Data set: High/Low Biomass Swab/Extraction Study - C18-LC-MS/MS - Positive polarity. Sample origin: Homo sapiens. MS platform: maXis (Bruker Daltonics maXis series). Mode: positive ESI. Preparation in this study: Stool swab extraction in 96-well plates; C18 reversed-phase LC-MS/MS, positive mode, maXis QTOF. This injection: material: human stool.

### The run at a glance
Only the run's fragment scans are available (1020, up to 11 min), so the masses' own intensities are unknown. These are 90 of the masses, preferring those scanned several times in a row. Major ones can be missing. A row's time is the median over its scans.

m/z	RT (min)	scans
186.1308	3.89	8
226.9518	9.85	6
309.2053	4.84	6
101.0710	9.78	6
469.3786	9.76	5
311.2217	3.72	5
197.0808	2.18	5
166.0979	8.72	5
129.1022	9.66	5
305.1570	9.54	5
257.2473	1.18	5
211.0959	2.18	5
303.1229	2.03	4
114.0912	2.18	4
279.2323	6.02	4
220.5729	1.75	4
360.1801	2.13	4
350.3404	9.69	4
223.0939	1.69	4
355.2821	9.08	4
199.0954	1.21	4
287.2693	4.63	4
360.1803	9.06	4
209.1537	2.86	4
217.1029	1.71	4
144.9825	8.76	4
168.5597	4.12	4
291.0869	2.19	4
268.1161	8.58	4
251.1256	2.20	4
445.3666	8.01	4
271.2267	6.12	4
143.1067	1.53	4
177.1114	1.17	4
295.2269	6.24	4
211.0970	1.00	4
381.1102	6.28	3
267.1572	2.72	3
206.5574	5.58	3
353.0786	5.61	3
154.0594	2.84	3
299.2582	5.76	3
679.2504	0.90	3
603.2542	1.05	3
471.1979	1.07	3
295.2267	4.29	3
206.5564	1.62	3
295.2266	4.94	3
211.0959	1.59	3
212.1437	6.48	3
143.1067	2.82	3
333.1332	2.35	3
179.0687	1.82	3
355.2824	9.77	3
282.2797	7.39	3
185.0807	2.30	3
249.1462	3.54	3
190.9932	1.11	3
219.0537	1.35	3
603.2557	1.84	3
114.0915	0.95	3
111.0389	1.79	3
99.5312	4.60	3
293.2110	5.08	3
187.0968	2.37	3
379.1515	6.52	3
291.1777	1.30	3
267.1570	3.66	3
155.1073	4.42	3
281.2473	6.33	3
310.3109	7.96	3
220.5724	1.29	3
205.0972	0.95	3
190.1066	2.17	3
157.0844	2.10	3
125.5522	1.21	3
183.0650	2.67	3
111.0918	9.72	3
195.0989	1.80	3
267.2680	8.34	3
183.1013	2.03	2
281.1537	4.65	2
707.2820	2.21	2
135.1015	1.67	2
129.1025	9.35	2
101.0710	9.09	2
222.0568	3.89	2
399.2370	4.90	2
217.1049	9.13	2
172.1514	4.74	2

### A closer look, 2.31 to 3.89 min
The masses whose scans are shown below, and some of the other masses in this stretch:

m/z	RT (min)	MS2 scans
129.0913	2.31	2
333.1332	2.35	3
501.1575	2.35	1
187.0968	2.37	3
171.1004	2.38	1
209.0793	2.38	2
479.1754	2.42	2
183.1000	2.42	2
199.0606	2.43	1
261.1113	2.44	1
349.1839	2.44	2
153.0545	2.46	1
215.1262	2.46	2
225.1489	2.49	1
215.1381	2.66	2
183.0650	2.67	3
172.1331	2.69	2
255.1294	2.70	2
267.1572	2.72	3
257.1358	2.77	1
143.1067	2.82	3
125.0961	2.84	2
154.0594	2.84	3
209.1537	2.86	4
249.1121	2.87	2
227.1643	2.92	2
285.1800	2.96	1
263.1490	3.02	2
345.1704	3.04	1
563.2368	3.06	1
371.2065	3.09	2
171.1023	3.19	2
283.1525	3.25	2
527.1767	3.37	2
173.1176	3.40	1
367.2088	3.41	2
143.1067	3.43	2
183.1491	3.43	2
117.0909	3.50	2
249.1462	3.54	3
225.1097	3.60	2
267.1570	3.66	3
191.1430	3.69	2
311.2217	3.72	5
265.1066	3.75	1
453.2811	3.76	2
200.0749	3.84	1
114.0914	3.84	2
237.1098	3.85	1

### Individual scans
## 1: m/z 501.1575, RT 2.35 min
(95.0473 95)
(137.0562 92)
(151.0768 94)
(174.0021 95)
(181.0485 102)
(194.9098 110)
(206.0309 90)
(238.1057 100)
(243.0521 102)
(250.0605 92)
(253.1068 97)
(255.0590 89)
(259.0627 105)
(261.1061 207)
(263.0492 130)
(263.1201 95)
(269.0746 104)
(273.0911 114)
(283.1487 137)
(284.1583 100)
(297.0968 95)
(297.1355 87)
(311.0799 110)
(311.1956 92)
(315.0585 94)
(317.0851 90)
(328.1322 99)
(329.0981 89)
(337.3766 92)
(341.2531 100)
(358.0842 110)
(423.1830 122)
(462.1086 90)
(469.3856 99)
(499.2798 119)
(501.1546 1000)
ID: Best ion formula, uncertain: C20H30NaO13+. This ion alone may not settle the call. (p = 0.64).
Peak formulas, by exact mass: 501.1546 = precursor; 315.0585 = C9H15O12+; 297.1355 = C15H21O6+; 259.0627 = C14H11O5+; 243.0521 = C10H11O7+; 151.0768 = C9H11O2+; 137.0562 = C6H10NaO2+; 95.0473 = C4H8NaO+

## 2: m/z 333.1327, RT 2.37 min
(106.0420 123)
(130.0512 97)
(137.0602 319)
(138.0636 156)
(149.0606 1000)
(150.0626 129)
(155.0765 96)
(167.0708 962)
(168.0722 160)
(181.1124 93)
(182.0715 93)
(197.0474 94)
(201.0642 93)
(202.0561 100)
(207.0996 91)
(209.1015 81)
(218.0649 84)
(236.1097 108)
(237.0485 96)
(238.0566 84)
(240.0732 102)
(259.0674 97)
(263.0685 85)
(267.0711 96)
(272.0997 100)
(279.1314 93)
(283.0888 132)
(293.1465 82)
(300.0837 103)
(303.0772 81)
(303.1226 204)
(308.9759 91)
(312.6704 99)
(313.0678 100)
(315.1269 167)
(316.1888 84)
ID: Best ion formula, uncertain: C18H21O6+. This scan alone may not settle the call. (p = 0.77).
Peak formulas, by exact mass: 303.1226 = C17H19O5+ loss of CH2O; 263.0685 = C17H11O3+; 167.0708 = C9H11O3+; 149.0606 = C9H9O2+; 137.0602 = C8H9O2+

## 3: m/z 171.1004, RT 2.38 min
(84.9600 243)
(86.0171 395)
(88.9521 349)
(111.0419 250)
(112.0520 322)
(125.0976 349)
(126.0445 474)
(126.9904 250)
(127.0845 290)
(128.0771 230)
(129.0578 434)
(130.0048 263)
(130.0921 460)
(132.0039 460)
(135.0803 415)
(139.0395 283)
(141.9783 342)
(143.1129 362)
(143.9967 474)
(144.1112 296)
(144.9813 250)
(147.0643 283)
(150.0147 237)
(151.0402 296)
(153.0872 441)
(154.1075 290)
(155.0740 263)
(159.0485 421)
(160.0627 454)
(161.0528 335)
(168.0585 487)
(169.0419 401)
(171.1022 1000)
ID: Best ion formula, uncertain: C9H15O3+. This scan alone may not settle the call. Much of the strong signal is not assigned to this ion.

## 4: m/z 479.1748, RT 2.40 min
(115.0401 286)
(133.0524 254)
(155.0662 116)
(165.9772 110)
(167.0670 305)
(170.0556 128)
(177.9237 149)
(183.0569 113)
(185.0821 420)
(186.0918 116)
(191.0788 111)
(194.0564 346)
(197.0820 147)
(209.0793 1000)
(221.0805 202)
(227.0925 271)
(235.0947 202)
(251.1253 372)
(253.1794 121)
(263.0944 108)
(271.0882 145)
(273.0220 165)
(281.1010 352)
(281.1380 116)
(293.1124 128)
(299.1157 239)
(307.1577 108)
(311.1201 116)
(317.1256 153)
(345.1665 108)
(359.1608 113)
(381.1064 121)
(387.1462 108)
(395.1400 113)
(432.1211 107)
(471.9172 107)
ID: Tentatively Kelampayoside A, COc1cc(OC2OC(COC3OCC(O)(CO)C3O)C(O)C(O)C2O)cc(OC)c1OC or a related isomer (C20H30O13, [M+H]+). (p = 0.57).
Candidates for C20H30O13 [M+H]+, with the chance of each: Kelampayoside A, COc1cc(OC2OC(COC3OCC(O)(CO)C3O)C(O)C(O)C2O)cc(OC)c1OC (13%); COc1cc(OC2OC(COC3OCC(O)C(O)C3O)C(O)C(O)C2O)cc(OC)c1OC (11%); other (76%)
Peak formulas, by exact mass: 381.1064 = C14H21O12+ loss of C6H10O; 317.1256 = C14H21O8+; 299.1157 = C14H19O7+; 281.1380 = C15H21O5+; 281.1010 = C14H17O6+; 273.0220 = C10H9O9+; 253.1794 = C15H25O3+; 235.0947 = C13H15O4+; 227.0925 = C11H15O5+; 221.0805 = C12H13O4+; 209.0793 = C11H13O4+; 197.0820 = C10H13O4+; 185.0821 = C9H13O4+; 115.0401 = C5H7O3+

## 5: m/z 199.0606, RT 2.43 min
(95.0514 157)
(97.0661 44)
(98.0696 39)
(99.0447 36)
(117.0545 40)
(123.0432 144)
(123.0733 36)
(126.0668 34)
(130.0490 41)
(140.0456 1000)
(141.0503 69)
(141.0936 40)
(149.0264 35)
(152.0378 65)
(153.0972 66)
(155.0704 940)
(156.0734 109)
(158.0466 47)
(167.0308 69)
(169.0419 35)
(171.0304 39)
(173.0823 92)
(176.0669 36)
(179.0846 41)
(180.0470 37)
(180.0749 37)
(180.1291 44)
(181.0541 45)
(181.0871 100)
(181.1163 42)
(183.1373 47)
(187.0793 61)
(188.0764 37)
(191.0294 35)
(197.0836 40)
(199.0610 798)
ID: [M+H]+ of C9H10O5; best candidate, uncertain: Syringic acid, COc1cc(C(=O)O)cc(OC)c1O. (p = 0.54). Likely class: Benzene and substituted derivatives. This scan alone may not settle the call.
Candidates for C9H10O5 [M+H]+, with the chance of each: Syringic acid, COc1cc(C(=O)O)cc(OC)c1O (54%); 3-Hydroxy-4,5-dimethoxybenzoic acid, COc1cc(C(=O)O)cc(O)c1OC (21%); other (25%)
Peak formulas, by exact mass: 199.0610 = precursor; 155.0704 = C8H11O3+ loss of CO2; 123.0432 = C7H7O2+ loss of C2H4O3; 117.0545 = C5H9O3+ loss of C4H2O2; 97.0661 = C6H9O+

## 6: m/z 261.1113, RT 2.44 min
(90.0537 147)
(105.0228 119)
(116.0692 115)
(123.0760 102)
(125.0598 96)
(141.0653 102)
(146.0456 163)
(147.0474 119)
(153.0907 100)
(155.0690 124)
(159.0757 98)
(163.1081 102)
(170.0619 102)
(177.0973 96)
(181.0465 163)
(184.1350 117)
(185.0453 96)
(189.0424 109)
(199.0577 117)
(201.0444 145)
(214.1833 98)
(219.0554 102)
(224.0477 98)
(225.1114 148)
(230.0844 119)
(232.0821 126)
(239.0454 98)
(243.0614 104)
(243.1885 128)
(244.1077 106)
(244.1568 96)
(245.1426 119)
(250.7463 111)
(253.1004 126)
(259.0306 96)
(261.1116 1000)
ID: Best ion formula, uncertain: C13H18NaO4+. This ion alone may not settle the call. Much of the strong signal is not assigned to this ion.

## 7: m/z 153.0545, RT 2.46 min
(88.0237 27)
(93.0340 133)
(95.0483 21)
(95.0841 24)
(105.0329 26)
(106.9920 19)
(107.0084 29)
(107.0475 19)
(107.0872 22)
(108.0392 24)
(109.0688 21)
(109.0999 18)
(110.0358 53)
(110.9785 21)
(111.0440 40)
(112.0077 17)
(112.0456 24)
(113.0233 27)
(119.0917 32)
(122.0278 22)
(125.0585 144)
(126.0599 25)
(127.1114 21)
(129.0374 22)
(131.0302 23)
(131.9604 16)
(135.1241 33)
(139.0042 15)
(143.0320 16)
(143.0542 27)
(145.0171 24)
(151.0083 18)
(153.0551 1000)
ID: Likely formula C8H8O3 ([M+H]+, ion C8H9O3+).

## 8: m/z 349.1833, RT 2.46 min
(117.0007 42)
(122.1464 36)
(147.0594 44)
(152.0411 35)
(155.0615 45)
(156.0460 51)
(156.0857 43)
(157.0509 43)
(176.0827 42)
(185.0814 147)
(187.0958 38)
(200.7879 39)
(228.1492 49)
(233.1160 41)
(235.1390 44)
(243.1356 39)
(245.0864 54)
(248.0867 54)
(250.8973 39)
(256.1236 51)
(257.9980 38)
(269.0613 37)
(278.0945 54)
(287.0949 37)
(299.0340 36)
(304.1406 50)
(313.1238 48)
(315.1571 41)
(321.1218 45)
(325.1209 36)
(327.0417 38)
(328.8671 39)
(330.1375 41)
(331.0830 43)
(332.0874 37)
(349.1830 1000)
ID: Best ion formula, uncertain: C14H30NaO8+. This ion alone may not settle the call.

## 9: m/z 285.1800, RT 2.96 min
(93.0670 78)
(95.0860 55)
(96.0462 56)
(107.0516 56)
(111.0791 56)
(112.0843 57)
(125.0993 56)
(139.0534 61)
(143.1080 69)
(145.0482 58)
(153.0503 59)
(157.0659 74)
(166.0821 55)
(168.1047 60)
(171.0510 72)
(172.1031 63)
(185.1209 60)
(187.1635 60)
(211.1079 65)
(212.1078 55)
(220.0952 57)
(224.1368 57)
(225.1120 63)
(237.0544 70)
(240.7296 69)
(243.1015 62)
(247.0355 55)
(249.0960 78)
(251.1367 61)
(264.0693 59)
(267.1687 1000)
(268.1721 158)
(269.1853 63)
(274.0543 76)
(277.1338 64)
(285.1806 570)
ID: Neutral losses: H2O to 267.1687. Ranked ion formulas (unconfirmed): C14H25N2O4+, score 0.81. Top candidate: [M+H]+ of C14H24N2O4. Under C14H25N2O4+: peaks explained: 267.1687 C14H23N2O3+, 225.1120 C12H17O4+, 211.1079 C10H15N2O3+, 157.0659 C11H9O+, 145.0482 C6H9O4+, 143.1080 C8H15O2+, 139.0534 C11H7+, 111.0791 C7H11O+, 95.0860 C7H11+, 93.0670 C2H9N2O2+. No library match.

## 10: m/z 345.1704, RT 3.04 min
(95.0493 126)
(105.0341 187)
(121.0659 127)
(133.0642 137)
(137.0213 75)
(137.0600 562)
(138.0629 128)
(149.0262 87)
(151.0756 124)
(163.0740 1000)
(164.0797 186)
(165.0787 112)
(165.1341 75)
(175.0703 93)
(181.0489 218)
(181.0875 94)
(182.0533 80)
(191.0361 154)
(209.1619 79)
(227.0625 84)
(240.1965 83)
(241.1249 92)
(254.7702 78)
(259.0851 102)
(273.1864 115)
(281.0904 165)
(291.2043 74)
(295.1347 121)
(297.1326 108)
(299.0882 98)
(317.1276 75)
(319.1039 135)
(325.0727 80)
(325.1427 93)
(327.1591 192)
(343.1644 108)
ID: Ion formula C20H25O5+; adduct and structure open. (p = 1.00).
Candidates for C20H26O6 [M+H-H2O]+, with the chance of each: Secoisolariciresinol, COc1cc(CC(CO)C(CO)Cc2ccc(O)c(OC)c2)ccc1O (18%); other (82%)
Peak formulas, by exact mass: 327.1591 = C20H23O4+ loss of H2O; 295.1347 = C19H19O3+; 273.1864 = C18H25O2+ loss of C2O3; 181.0875 = C10H13O3+; 181.0489 = C9H9O4+; 163.0740 = C10H11O2+; 151.0756 = C9H11O2+; 137.0600 = C8H9O2+; 133.0642 = C9H9O+; 121.0659 = C8H9O+; 105.0341 = C7H5O+; 95.0493 = C6H7O+

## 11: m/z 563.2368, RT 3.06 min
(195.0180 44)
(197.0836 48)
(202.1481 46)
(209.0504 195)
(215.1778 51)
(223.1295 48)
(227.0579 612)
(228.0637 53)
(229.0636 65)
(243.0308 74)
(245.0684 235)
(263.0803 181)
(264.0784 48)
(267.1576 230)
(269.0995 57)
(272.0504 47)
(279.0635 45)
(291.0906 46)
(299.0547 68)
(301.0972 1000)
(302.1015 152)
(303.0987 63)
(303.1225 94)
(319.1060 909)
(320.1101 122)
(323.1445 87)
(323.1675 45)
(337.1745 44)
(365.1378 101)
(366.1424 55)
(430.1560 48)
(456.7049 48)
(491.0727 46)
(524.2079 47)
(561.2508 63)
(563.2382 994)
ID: Level 4: C32H32F2N2O5 | [M+H]+.
Peak formulas, by exact mass: 563.2382 = precursor; 303.1225 = C17H19O5+; 263.0803 = C16H11N2O2+; 243.0308 = C13H7O5+; 215.1778 = C16H23+

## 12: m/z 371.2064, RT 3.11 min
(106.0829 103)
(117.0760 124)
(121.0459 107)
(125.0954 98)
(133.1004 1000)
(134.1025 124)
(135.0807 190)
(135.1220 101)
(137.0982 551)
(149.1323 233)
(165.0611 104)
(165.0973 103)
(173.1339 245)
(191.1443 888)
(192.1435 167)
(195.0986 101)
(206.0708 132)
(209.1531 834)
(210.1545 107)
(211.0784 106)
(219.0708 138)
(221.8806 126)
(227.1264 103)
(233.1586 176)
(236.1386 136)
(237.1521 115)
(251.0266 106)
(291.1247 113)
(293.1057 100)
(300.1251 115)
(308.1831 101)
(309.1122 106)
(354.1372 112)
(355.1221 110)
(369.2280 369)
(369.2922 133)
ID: Ion formula C19H31O7+; adduct and structure open. (p = 0.93).
Peak formulas, by exact mass: 291.1247 = C16H19O5+; 227.1264 = C12H19O4+; 209.1531 = C13H21O2+; 191.1443 = C13H19O+; 173.1339 = C13H17+; 149.1323 = C11H17+; 135.0807 = C9H11O+; 133.1004 = C10H13+; 125.0954 = C8H13O+

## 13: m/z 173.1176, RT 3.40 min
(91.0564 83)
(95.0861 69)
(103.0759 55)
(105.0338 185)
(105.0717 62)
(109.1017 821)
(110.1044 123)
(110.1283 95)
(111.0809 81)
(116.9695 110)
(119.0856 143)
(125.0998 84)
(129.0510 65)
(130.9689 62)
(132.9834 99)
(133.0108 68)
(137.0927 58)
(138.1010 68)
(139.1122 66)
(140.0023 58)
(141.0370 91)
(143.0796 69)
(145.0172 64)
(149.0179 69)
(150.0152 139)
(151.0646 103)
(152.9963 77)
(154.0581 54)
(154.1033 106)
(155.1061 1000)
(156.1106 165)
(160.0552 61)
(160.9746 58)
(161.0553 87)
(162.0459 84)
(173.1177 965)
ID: Likely formula C9H16O3 ([M+H]+, ion C9H17O3+). (p = 0.91).
Peak formulas, by exact mass: 173.1177 = precursor; 155.1061 = C9H15O2+ loss of H2O; 119.0856 = C9H11+ loss of 3 H2O; 111.0809 = C7H11O+ loss of C2H6O2; 109.1017 = C8H13+ loss of CH2O2 + H2O; 103.0759 = C5H11O2+ loss of C4H6O; 95.0861 = C7H11+ loss of C2H6O3

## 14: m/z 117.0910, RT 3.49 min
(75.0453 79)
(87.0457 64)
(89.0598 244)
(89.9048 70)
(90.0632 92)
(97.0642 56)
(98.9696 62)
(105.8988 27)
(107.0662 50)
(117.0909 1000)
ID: Likely formula C6H12O2 ([M+H]+, ion C6H13O2+). (p = 0.94). Likely class: Fatty Acyls.
Candidates for C6H12O2 [M+H]+, with the chance of each: hexanoate, CCCCCC(=O)O (37%); 4-Methylvaleric acid, CC(C)CCC(=O)O (7%); 2-Methylvaleric Acid, CCCC(C)C(=O)O (4%); 2,2-dimethylbutyric acid, CCC(C)(C)C(=O)O (3%); 2-ethylbutyric acid, CCC(CC)C(=O)O (3%); other (46%)
Peak formulas, by exact mass: 117.0909 = precursor; 89.0598 = C4H9O2+ loss of C2H4; 87.0457 = C4H7O2+ loss of C2H6; 75.0453 = C3H7O2+ loss of C3H6

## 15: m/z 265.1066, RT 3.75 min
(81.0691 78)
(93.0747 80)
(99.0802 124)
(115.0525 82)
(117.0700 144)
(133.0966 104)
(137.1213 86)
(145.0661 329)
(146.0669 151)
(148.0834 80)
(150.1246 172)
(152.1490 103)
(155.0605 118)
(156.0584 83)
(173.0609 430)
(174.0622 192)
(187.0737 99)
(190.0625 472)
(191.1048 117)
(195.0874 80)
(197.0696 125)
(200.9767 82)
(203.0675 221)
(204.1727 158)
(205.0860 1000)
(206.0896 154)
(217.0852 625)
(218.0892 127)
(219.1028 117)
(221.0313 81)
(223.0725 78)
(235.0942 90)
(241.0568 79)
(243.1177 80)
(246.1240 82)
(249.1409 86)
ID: Ion formula C14H17O5+; adduct and structure open. (p = 1.00).
Peak formulas, by exact mass: 219.1028 = C13H15O3+ loss of CH2O2; 217.0852 = C13H13O3+ loss of CH4O2; 205.0860 = C12H13O3+ loss of C2H4O2; 187.0737 = C12H11O2+ loss of C2H6O3; 173.0609 = C11H9O2+ loss of C3H8O3; 145.0661 = C10H9O+; 117.0700 = C9H9+; 99.0802 = C6H11O+; 81.0691 = C6H9+

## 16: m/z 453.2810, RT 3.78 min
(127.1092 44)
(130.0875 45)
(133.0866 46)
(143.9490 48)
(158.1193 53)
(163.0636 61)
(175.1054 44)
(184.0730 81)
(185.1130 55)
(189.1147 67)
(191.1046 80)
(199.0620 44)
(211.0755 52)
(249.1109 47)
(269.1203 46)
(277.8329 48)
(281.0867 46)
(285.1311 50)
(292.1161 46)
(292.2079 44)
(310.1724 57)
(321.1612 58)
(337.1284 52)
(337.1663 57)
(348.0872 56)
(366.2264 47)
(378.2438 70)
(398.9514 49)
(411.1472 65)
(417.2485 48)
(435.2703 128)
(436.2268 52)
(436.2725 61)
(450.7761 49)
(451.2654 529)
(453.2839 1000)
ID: Neutral losses: H2O to 435.2703. Small ions: 130.0875 C6H12NO2+. No formula scored well. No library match.

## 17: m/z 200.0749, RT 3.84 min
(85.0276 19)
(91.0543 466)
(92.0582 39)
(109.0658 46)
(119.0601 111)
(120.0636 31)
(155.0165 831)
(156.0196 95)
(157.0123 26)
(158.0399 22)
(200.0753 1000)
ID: Ion formula C9H14NO2S+; adduct and structure open. (p = 1.00). Likely class: Benzene and substituted derivatives.
Peak formulas, by exact mass: 200.0753 = precursor; 155.0165 = C7H7O2S+ loss of C2H7N; 109.0658 = C7H9O+ loss of C2H5NOS; 91.0543 = C7H7+

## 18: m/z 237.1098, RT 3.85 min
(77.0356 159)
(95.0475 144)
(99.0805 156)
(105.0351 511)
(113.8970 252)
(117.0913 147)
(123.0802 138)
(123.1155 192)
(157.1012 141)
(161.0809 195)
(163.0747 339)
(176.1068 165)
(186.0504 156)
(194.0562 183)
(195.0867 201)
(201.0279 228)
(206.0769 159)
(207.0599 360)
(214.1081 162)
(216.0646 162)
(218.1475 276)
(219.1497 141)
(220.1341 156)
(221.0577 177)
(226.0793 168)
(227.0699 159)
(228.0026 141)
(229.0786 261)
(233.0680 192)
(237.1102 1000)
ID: Ion formula C11H18NaO4+; adduct and structure open. This ion alone may not settle the call. Much of the strong signal is not assigned to this ion.

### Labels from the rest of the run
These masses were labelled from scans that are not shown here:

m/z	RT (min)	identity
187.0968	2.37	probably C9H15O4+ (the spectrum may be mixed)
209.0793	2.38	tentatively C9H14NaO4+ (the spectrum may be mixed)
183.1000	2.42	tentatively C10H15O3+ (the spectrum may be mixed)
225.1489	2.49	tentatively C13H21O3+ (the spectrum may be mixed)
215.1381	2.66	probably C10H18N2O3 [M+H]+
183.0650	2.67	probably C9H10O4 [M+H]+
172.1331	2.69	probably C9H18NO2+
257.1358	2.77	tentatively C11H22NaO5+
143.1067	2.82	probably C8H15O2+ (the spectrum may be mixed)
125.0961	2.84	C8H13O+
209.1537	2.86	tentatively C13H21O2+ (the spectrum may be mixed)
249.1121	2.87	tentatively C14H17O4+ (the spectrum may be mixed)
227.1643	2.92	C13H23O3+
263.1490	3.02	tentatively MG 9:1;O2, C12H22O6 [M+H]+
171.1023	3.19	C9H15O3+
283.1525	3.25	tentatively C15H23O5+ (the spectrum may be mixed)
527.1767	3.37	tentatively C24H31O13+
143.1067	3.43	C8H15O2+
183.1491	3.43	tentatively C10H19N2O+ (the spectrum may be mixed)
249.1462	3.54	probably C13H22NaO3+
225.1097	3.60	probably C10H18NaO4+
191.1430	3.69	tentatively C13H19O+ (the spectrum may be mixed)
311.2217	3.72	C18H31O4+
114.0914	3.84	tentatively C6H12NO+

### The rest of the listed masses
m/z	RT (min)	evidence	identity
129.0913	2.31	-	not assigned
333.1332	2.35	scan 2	tentatively C18H21O6+
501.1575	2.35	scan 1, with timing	probably [M+Na]+ of the molecule that gives 479.1754 (tentatively Kelampayoside A or an isomer)
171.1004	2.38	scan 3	tentatively C9H15O3+ (the spectrum may be mixed)
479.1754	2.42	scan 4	tentatively Kelampayoside A or an isomer, C20H30O13 [M+H]+
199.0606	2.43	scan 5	tentatively Syringic acid, C9H10O5 [M+H]+
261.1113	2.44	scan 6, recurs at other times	tentatively C13H18NaO4+ (the spectrum may be mixed) (perhaps background, or a peak's tail)
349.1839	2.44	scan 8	tentatively C14H30NaO8+
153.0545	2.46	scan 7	probably C8H8O3 [M+H]+
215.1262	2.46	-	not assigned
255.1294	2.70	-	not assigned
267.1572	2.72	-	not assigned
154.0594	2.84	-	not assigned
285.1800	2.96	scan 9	not assigned
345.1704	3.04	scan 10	C20H25O5+
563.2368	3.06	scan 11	probably C32H32F2N2O5 [M+H]+
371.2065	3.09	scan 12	C19H31O7+
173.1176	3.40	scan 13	probably C9H16O3 [M+H]+
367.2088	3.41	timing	probably [2M+Na]+ of the molecule that gives 173.1176 (C9H16O3)
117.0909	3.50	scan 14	probably C6H12O2 [M+H]+
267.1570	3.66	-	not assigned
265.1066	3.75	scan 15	C14H17O5+
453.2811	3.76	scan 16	not assigned
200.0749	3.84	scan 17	C9H14NO2S+
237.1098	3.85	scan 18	probably C11H18NaO4+ (the spectrum may be mixed)

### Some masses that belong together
- At 2.42 min, 2 masses probably come from one molecule, tentatively Kelampayoside A or an isomer (C20H30O13): 479.1754 [M+H]+ and 501.1575 [M+Na]+.
- At 3.40 min, 2 masses probably come from one molecule, C9H16O3: 173.1176 [M+H]+ and 367.2088 [2M+Na]+.